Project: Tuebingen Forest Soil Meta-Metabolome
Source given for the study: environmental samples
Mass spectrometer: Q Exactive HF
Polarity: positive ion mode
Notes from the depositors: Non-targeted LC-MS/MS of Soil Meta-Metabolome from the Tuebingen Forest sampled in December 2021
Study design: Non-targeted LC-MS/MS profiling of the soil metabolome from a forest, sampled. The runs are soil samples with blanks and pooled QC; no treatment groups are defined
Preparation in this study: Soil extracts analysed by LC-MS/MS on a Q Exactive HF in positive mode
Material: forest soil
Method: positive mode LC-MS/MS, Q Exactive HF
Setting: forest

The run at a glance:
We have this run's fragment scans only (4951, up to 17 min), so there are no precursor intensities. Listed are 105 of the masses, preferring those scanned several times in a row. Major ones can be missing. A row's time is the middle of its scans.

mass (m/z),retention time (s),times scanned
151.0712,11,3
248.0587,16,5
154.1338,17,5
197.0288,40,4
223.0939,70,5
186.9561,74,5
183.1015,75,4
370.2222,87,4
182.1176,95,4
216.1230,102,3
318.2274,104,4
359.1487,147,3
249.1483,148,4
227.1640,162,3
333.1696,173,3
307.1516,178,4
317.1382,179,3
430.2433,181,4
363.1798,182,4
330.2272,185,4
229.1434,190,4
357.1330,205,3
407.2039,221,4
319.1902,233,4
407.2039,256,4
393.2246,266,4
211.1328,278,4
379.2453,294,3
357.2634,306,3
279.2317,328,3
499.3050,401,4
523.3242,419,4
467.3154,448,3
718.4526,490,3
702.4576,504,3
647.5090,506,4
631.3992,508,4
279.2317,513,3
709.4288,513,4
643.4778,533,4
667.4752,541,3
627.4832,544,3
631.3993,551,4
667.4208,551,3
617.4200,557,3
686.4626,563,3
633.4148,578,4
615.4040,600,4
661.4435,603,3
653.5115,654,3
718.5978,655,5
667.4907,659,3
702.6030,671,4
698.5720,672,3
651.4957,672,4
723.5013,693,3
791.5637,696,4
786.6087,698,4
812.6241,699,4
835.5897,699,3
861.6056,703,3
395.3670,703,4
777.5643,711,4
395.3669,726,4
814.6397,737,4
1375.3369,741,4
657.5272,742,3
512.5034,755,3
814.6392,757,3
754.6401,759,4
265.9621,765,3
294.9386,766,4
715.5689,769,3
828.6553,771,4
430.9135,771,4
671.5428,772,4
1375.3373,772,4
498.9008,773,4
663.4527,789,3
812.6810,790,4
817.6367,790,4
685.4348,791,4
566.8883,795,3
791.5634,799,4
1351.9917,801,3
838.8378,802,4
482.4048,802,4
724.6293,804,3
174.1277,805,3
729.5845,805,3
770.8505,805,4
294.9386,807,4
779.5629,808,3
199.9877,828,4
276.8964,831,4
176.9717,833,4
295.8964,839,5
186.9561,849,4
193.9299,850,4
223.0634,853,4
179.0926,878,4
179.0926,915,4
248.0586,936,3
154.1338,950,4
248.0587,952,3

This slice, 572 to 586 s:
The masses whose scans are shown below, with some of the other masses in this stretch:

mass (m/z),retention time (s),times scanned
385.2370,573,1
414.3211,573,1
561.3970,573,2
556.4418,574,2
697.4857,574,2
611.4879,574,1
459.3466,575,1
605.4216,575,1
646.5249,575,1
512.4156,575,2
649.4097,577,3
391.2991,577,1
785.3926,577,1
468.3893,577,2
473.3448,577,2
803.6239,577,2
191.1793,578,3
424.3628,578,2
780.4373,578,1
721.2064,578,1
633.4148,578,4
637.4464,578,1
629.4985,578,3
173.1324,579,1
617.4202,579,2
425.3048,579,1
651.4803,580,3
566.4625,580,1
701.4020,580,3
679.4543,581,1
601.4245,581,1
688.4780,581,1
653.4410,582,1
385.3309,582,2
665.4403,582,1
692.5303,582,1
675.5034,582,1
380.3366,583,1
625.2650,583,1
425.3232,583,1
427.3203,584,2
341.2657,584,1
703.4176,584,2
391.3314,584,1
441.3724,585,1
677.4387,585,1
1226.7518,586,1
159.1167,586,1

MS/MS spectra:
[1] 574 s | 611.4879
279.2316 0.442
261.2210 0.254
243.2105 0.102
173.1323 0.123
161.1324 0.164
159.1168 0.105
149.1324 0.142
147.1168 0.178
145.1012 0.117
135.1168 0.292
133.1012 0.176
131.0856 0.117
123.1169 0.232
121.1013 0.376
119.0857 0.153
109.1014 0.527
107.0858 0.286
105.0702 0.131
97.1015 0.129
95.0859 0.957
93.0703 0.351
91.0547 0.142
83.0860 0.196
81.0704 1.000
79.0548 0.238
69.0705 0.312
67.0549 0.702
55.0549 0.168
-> Tentative composition C36H67O7+. (p = 0.77).
Chance of each structure for C36H68O8 [M+H-H2O]+: 7% CCCCCC=CCC(O)C(O)CCCCCCCC(=O)OC(CCCCCCCC(=O)O)C(O)CCCCCCCCO (in silico) | 6% CCCCCC=CCC(O)C(O)CCCCCCCC(=O)OC(CCCCCCCC(=O)O)C(O)CC(O)CCCCCC (in silico) | 87% not listed
Annotated peaks: 279.2316: C18H31O2+ | 261.2210: C18H29O+ | 243.2105: C18H27+ | 161.1324: C12H17+ | 149.1324: C11H17+ | 119.0857: C9H11+ | 109.1014: C8H13+ | 107.0858: C8H11+ | 105.0702: C8H9+ | 97.1015: C7H13+ | 95.0859: C7H11+ | 93.0703: C7H9+ | 91.0547: C7H7+ | 83.0860: C6H11+ | 81.0704: C6H9+ | 79.0548: C6H7+ | 69.0705: C5H9+ | 67.0549: C5H7+ | 55.0549: C4H7+

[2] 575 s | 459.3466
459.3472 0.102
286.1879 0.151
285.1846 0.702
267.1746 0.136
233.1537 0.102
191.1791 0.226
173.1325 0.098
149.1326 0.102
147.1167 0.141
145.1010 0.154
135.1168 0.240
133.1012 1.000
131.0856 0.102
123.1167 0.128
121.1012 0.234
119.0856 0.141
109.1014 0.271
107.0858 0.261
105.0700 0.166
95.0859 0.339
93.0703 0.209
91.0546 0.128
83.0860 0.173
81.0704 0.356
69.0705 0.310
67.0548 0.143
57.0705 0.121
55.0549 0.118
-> Likely formula C29H46O4 ([M+H]+, ion C29H47O4+). (p = 0.84).
Annotated peaks: 459.3472: precursor | 285.1846: C19H25O2+ | 233.1537: C15H21O2+ | 191.1791: C14H23+ | 149.1326: C11H17+ | 119.0856: C9H11+ | 109.1014: C8H13+ | 107.0858: C8H11+ | 105.0700: C8H9+ | 95.0859: C7H11+ | 93.0703: C7H9+ | 91.0546: C7H7+ | 83.0860: C6H11+ | 81.0704: C6H9+ | 69.0705: C5H9+ | 67.0548: C5H7+ | 57.0705: C4H9+ | 55.0549: C4H7+

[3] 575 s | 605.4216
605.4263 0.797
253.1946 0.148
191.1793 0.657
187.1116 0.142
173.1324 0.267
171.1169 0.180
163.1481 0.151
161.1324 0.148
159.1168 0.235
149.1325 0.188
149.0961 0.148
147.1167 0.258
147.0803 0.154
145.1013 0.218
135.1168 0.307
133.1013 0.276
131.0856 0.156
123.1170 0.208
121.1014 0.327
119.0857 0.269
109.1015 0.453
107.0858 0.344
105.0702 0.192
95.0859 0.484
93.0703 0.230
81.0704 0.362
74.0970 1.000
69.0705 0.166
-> Ion formula C30H62NaO10+; adduct and structure open. Another ion of the same compound would help confirm this. (p = 0.95).
Annotated peaks: 605.4263: precursor | 253.1946: C19H25+ | 191.1793: C14H23+ | 187.1116: C13H15O+ | 163.1481: C12H19+ | 161.1324: C12H17+ | 149.1325: C11H17+ | 147.0803: C10H11O+ | 119.0857: C9H11+ | 109.1015: C8H13+ | 107.0858: C8H11+ | 105.0702: C8H9+ | 95.0859: C7H11+ | 93.0703: C7H9+ | 81.0704: C6H9+ | 69.0705: C5H9+

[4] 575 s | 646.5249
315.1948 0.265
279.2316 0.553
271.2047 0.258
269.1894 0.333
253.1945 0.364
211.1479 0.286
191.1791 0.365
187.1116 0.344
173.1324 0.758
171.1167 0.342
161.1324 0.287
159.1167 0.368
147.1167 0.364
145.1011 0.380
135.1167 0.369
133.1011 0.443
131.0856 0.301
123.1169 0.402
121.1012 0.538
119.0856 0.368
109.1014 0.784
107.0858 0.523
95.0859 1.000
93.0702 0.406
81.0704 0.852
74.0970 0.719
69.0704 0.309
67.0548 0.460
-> Tentative composition C36H72NO8+. Another ion of the same compound would help confirm this. (p = 0.79).
Annotated peaks: 279.2316: C18H31O2+ | 269.1894: C19H25O+ | 253.1945: C19H25+ | 211.1479: C16H19+ | 191.1791: C14H23+ | 187.1116: C13H15O+ | 161.1324: C12H17+ | 119.0856: C9H11+ | 109.1014: C8H13+ | 107.0858: C8H11+ | 95.0859: C7H11+ | 93.0702: C7H9+ | 81.0704: C6H9+ | 74.0970: C4H12N+ | 69.0704: C5H9+ | 67.0548: C5H7+

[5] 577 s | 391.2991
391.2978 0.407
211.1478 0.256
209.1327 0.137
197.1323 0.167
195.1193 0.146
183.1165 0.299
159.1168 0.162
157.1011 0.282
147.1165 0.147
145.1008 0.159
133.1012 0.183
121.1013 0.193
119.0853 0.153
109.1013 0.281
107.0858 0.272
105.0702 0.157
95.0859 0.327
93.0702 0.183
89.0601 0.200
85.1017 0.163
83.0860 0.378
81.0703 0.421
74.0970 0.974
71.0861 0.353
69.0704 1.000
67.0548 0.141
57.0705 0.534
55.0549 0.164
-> Ion formula C28H39O+; adduct and structure open. (p = 0.97).
Annotated peaks: 391.2978: precursor | 211.1478: C16H19+ | 209.1327: C16H17+ | 197.1323: C15H17+ | 183.1165: C14H15+ | 119.0853: C9H11+ | 109.1013: C8H13+ | 107.0858: C8H11+ | 105.0702: C8H9+ | 95.0859: C7H11+ | 93.0702: C7H9+ | 85.1017: C6H13+ | 83.0860: C6H11+ | 81.0703: C6H9+ | 71.0861: C5H11+ | 69.0704: C5H9+ | 67.0548: C5H7+ | 57.0705: C4H9+ | 55.0549: C4H7+

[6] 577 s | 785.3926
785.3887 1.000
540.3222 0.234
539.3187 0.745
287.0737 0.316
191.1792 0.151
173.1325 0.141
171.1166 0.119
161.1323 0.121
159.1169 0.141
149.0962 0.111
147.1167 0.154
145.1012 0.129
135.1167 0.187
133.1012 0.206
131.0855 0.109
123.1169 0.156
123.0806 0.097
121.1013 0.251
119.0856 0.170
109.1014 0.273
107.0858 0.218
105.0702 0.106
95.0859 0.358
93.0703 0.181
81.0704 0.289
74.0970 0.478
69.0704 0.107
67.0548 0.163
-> Fragments with one fitting formula: 161.1323 C12H17+, 123.0806 C8H11O+, 119.0856 C9H11+, 109.1014 C8H13+, 107.0858 C8H11+, 105.0702 C8H9+, 95.0859 C7H11+, 93.0703 C7H9+, 81.0704 C6H9+, 69.0704 C5H9+. Formula: undetermined. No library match.

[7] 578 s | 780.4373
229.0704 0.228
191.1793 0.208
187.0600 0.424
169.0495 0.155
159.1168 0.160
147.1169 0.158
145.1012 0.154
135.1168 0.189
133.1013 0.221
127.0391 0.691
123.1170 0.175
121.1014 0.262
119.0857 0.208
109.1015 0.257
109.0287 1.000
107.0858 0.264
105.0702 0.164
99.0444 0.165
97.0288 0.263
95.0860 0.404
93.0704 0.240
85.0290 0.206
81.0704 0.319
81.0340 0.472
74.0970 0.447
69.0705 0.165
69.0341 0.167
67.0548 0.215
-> Tentative composition C37H66NO16+. (p = 0.57).
Annotated peaks: 229.0704: C10H13O6+ | 191.1793: C14H23+ | 187.0600: C8H11O5+ | 169.0495: C8H9O4+ | 127.0391: C6H7O3+ | 119.0857: C9H11+ | 109.1015: C8H13+ | 109.0287: C6H5O2+ | 107.0858: C8H11+ | 105.0702: C8H9+ | 99.0444: C5H7O2+ | 97.0288: C5H5O2+ | 95.0860: C7H11+ | 93.0704: C7H9+ | 85.0290: C4H5O2+ | 81.0704: C6H9+ | 81.0340: C5H5O+ | 69.0705: C5H9+ | 69.0341: C4H5O+ | 67.0548: C5H7+

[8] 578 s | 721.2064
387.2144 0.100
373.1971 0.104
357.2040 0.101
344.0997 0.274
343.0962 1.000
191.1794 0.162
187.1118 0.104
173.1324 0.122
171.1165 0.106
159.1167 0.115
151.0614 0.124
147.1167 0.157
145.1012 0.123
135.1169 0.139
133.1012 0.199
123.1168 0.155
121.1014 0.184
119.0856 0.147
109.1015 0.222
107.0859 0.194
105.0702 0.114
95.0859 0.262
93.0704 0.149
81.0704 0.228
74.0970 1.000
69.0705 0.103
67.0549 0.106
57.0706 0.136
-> Fragments with one fitting formula: 151.0614 C6H7N4O+, 119.0856 C9H11+, 109.1015 C8H13+, 107.0859 C8H11+, 105.0702 C8H9+, 95.0859 C7H11+, 93.0704 C7H9+, 81.0704 C6H9+. Formula: undetermined. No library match.

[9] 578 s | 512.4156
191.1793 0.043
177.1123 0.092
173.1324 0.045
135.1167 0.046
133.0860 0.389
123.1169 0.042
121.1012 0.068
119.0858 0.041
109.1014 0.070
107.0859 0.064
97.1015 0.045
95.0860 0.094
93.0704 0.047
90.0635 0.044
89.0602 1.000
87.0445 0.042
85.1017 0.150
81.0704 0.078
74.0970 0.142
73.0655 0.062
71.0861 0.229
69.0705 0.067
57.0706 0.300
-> [M+NH4]+ of C26H54O8; a weak lead is Dodecylheptaglycol, CCCCCCCCCCCCOCCOCCOCCOCCOCCOCCOCCO or something close to it. (p = 0.50).
Annotated peaks: 191.1793: C14H23+ | 177.1123: C8H17O4+ | 119.0858: C9H11+ | 109.1014: C8H13+ | 107.0859: C8H11+ | 97.1015: C7H13+ | 95.0860: C7H11+ | 93.0704: C7H9+ | 89.0602: C4H9O2+ | 87.0445: C4H7O2+ | 85.1017: C6H13+ | 81.0704: C6H9+ | 73.0655: C4H9O+ | 71.0861: C5H11+ | 69.0705: C5H9+ | 57.0706: C4H9+

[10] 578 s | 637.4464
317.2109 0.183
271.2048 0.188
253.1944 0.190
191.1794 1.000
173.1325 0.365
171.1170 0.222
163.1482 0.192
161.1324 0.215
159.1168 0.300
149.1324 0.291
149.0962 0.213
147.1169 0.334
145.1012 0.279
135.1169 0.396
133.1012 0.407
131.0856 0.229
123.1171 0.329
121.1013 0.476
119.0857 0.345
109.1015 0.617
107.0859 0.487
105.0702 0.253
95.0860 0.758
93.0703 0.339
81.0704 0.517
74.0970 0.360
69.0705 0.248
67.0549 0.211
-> Ion formula C40H61O6+; adduct and structure open. (p = 0.96). Class: Prenol lipids.
Annotated peaks: 317.2109: C20H29O3+ | 253.1944: C19H25+ | 191.1794: C14H23+ | 163.1482: C12H19+ | 161.1324: C12H17+ | 149.1324: C11H17+ | 119.0857: C9H11+ | 109.1015: C8H13+ | 107.0859: C8H11+ | 105.0702: C8H9+ | 95.0860: C7H11+ | 93.0703: C7H9+ | 81.0704: C6H9+ | 69.0705: C5H9+ | 67.0549: C5H7+

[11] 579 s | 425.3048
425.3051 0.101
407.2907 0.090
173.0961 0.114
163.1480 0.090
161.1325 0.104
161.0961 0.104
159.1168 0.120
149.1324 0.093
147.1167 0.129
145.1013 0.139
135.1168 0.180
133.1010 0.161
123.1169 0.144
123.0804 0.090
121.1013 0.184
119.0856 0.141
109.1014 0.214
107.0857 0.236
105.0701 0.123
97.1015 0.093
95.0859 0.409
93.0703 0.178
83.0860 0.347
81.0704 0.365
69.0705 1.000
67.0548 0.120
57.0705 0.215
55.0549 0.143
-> Ion formula C28H41O3+; adduct and structure open. (p = 0.92).
Annotated peaks: 425.3051: precursor | 173.0961: C12H13O+ | 163.1480: C12H19+ | 161.1325: C12H17+ | 161.0961: C11H13O+ | 149.1324: C11H17+ | 123.0804: C8H11O+ | 119.0856: C9H11+ | 109.1014: C8H13+ | 107.0857: C8H11+ | 105.0701: C8H9+ | 97.1015: C7H13+ | 95.0859: C7H11+ | 93.0703: C7H9+ | 83.0860: C6H11+ | 81.0704: C6H9+ | 69.0705: C5H9+ | 67.0548: C5H7+ | 57.0705: C4H9+ | 55.0549: C4H7+

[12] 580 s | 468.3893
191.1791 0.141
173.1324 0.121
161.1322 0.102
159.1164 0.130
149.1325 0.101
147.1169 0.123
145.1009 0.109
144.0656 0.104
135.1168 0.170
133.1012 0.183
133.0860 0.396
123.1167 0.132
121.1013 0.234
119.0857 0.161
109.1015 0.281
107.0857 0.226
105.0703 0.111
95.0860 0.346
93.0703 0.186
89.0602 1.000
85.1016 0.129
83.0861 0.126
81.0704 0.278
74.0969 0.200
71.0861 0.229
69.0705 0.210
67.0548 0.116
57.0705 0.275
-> Likely formula C24H50O7 ([M+NH4]+, ion C24H54NO7+). This scan alone may not settle the call. (p = 0.73).
Chance of each structure for C24H50O7 [M+NH4]+: 35% Hexaethylene glycol monododecyl ether, CCCCCCCCCCCCOCCOCCOCCOCCOCCOCCO | 65% not listed
Annotated peaks: 191.1791: C14H23+ | 161.1322: C12H17+ | 149.1325: C11H17+ | 119.0857: C9H11+ | 109.1015: C8H13+ | 107.0857: C8H11+ | 105.0703: C8H9+ | 95.0860: C7H11+ | 93.0703: C7H9+ | 85.1016: C6H13+ | 83.0861: C6H11+ | 81.0704: C6H9+ | 71.0861: C5H11+ | 69.0705: C5H9+ | 67.0548: C5H7+ | 57.0705: C4H9+

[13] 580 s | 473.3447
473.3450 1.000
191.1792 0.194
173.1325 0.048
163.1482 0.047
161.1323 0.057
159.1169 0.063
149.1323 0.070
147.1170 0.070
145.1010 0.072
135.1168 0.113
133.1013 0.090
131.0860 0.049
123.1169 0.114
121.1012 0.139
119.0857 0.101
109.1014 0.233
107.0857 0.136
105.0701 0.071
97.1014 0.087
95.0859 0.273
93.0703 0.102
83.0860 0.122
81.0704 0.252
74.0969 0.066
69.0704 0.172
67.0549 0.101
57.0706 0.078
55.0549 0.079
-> Comes out with scan 12, and together they fit one molecule, C24H50O7, as [M+NH4]+ there and [M+Na]+ here. So this ion is probably C24H50NaO7+.
Annotated peaks: 473.3450: precursor | 191.1792: C14H23+ | 163.1482: C12H19+ | 161.1323: C12H17+ | 149.1323: C11H17+ | 119.0857: C9H11+ | 109.1014: C8H13+ | 107.0857: C8H11+ | 105.0701: C8H9+ | 97.1014: C7H13+ | 95.0859: C7H11+ | 93.0703: C7H9+ | 83.0860: C6H11+ | 81.0704: C6H9+ | 69.0704: C5H9+ | 67.0549: C5H7+ | 57.0706: C4H9+ | 55.0549: C4H7+

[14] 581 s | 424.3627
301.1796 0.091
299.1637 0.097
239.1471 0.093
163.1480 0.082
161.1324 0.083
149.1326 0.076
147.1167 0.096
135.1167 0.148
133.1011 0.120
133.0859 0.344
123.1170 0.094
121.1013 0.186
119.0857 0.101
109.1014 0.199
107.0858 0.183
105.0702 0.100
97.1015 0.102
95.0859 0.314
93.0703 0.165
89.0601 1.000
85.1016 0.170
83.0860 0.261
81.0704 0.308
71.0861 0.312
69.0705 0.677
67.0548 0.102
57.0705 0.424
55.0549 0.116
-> [M+NH4]+ of C22H46O6; a weak lead is Laureth-5, CCCCCCCCCCCCOCCOCCOCCOCCOCCO or something close to it. (p = 0.51).
Annotated peaks: 163.1480: C12H19+ | 161.1324: C12H17+ | 149.1326: C11H17+ | 119.0857: C9H11+ | 109.1014: C8H13+ | 107.0858: C8H11+ | 105.0702: C8H9+ | 97.1015: C7H13+ | 95.0859: C7H11+ | 93.0703: C7H9+ | 85.1016: C6H13+ | 83.0860: C6H11+ | 81.0704: C6H9+ | 71.0861: C5H11+ | 69.0705: C5H9+ | 67.0548: C5H7+ | 57.0705: C4H9+ | 55.0549: C4H7+

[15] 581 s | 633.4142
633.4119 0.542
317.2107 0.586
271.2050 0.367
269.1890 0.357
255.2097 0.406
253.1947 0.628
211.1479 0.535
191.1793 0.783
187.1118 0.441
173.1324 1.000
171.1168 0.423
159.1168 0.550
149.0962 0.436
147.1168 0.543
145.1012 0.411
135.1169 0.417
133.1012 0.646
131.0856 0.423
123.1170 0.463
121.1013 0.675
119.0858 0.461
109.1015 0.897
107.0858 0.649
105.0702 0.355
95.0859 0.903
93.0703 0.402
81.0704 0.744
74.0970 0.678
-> Possibly a dimer of the ion at 317.2107. Fragments with one fitting formula: 119.0858 C9H11+, 109.1015 C8H13+, 107.0858 C8H11+, 105.0702 C8H9+, 95.0859 C7H11+, 93.0703 C7H9+, 81.0704 C6H9+. Formula: undetermined. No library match.

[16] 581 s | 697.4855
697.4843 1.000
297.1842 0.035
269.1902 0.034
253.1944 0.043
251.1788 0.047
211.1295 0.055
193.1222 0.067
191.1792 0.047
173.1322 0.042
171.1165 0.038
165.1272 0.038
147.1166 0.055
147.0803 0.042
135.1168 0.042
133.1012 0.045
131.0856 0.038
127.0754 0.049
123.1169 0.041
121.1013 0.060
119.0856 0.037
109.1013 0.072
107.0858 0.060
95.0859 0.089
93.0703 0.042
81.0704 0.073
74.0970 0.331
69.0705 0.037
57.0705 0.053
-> Tentative composition C37H70NaO10+. Another ion of the same compound would help confirm this. (p = 0.85).
Annotated peaks: 697.4843: precursor | 269.1902: C19H25O+ | 253.1944: C19H25+ | 251.1788: C19H23+ | 193.1222: C12H17O2+ | 191.1792: C14H23+ | 165.1272: C11H17O+ | 147.0803: C10H11O+ | 127.0754: C7H11O2+ | 119.0856: C9H11+ | 109.1013: C8H13+ | 107.0858: C8H11+ | 95.0859: C7H11+ | 93.0703: C7H9+ | 81.0704: C6H9+ | 69.0705: C5H9+ | 57.0705: C4H9+

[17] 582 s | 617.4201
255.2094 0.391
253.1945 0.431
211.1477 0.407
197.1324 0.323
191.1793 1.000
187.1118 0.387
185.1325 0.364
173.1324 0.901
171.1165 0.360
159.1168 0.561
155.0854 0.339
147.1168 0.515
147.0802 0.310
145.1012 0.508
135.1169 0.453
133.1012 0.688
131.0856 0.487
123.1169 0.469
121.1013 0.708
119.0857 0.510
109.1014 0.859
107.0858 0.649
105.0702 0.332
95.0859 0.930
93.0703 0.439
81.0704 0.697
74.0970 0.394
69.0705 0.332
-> Tentative composition C40H57O5+. This spectrum alone may not be enough to confirm it. (p = 0.63).
Annotated peaks: 253.1945: C19H25+ | 211.1477: C16H19+ | 197.1324: C15H17+ | 191.1793: C14H23+ | 187.1118: C13H15O+ | 185.1325: C14H17+ | 155.0854: C12H11+ | 147.0802: C10H11O+ | 119.0857: C9H11+ | 109.1014: C8H13+ | 107.0858: C8H11+ | 105.0702: C8H9+ | 95.0859: C7H11+ | 93.0703: C7H9+ | 81.0704: C6H9+ | 69.0705: C5H9+

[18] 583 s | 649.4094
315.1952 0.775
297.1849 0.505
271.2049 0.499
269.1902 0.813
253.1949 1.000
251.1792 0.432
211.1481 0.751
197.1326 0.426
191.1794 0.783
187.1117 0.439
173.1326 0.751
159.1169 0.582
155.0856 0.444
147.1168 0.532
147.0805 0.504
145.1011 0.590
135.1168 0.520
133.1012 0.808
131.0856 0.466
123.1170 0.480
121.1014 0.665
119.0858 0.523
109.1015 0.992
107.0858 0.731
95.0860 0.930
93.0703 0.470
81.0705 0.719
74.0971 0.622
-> Fragments with one fitting formula: 155.0856 C12H11+, 119.0858 C9H11+, 109.1015 C8H13+, 107.0858 C8H11+, 95.0860 C7H11+, 93.0703 C7H9+. Formula: undetermined. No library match.

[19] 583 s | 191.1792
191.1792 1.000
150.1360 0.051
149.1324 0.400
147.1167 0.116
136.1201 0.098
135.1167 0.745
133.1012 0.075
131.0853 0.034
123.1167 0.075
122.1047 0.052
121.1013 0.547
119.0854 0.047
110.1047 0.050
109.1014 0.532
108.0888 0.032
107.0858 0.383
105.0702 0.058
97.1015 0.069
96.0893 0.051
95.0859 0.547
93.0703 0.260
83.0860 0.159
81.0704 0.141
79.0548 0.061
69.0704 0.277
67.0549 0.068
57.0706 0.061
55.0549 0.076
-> Ion formula C14H23+; adduct and structure open. (p = 1.00).
Annotated peaks: 191.1792: precursor | 149.1324: C11H17+ | 119.0854: C9H11+ | 109.1014: C8H13+ | 107.0858: C8H11+ | 105.0702: C8H9+ | 97.1015: C7H13+ | 95.0859: C7H11+ | 93.0703: C7H9+ | 83.0860: C6H11+ | 81.0704: C6H9+ | 79.0548: C6H7+ | 69.0704: C5H9+ | 67.0549: C5H7+ | 57.0706: C4H9+ | 55.0549: C4H7+

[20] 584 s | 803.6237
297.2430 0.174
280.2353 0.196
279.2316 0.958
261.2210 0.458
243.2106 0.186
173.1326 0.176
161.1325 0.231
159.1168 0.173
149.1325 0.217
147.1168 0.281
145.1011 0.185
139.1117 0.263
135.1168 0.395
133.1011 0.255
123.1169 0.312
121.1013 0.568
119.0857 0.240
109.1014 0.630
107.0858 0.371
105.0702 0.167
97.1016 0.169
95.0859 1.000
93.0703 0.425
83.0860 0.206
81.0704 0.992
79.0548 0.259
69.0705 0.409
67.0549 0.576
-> Fragments with one fitting formula: 161.1325 C12H17+, 149.1325 C11H17+, 139.1117 C9H15O+, 119.0857 C9H11+, 109.1014 C8H13+, 107.0858 C8H11+, 105.0702 C8H9+, 97.1016 C7H13+, 95.0859 C7H11+, 93.0703 C7H9+, 83.0860 C6H11+, 81.0704 C6H9+, 79.0548 C6H7+. Formula: undetermined. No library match.

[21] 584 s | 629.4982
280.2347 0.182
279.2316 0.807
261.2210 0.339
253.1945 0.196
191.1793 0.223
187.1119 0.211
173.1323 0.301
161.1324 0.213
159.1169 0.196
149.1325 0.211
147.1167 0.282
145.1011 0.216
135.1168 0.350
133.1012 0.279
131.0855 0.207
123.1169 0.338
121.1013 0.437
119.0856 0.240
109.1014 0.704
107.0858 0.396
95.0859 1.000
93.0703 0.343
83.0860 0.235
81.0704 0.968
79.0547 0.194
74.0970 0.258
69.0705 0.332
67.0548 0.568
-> Ion formula C36H69O8+; adduct and structure open. (p = 0.92). Class: Fatty Acyls.
Annotated peaks: 279.2316: C18H31O2+ | 261.2210: C18H29O+ | 253.1945: C19H25+ | 191.1793: C14H23+ | 187.1119: C13H15O+ | 161.1324: C12H17+ | 149.1325: C11H17+ | 119.0856: C9H11+ | 109.1014: C8H13+ | 107.0858: C8H11+ | 95.0859: C7H11+ | 93.0703: C7H9+ | 83.0860: C6H11+ | 81.0704: C6H9+ | 79.0547: C6H7+ | 69.0705: C5H9+ | 67.0548: C5H7+

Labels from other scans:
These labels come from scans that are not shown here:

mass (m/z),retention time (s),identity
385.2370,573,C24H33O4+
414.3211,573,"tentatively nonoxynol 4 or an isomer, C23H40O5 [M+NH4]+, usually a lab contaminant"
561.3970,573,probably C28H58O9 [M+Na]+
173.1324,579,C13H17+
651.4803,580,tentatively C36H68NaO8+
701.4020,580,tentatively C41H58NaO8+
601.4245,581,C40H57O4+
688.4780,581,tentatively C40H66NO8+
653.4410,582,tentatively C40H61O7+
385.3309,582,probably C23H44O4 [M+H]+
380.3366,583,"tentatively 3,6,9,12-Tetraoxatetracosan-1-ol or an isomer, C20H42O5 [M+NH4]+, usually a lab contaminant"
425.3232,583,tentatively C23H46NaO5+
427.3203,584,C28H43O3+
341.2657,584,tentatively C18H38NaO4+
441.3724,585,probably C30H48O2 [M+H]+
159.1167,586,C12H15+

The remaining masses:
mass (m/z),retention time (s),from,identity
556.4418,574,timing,probably [M+NH4]+ of the molecule that gives 561.3970 (C28H58O9)
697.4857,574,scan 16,tentatively C37H70NaO10+
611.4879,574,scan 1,tentatively C36H67O7+
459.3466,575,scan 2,probably C29H46O4 [M+H]+
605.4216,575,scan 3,probably C30H62NaO10+
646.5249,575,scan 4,tentatively C36H72NO8+
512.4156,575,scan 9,"tentatively Dodecylheptaglycol or an isomer, C26H54O8 [M+NH4]+, usually a lab contaminant"
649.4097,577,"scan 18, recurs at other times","unknown (perhaps background, or a peak's tail)"
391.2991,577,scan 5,C28H39O+
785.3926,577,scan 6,unknown
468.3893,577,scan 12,"probably C24H50O7 [M+NH4]+, in a PEG-type series, so probably a contaminant"
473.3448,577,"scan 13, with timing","probably [M+Na]+ of the molecule that gives 468.3893 (C24H50O7), in a PEG-type series, so probably a contaminant"
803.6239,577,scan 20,unknown
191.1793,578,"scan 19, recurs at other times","C14H23+ (perhaps background, or a peak's tail)"
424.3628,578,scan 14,"tentatively Laureth-5 or an isomer, C22H46O6 [M+NH4]+, usually a lab contaminant"
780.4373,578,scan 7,tentatively C37H66NO16+
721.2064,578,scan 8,unknown
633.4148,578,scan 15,unknown
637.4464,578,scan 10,C40H61O6+
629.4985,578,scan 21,C36H69O8+
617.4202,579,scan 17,tentatively C40H57O5+
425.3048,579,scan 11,C28H41O3+
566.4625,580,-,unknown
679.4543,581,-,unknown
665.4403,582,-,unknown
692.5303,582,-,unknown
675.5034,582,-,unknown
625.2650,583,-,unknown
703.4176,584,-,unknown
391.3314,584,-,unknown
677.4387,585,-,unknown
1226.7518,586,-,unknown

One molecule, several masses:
- At 573 s, 2 masses probably come from one molecule, C28H58O9: 561.3970 [M+Na]+ and 556.4418 [M+NH4]+.
- At 577 s, 2 masses probably come from one molecule, C24H50O7, in a PEG-type series, so probably a contaminant: 468.3893 [M+NH4]+ and 473.3448 [M+Na]+.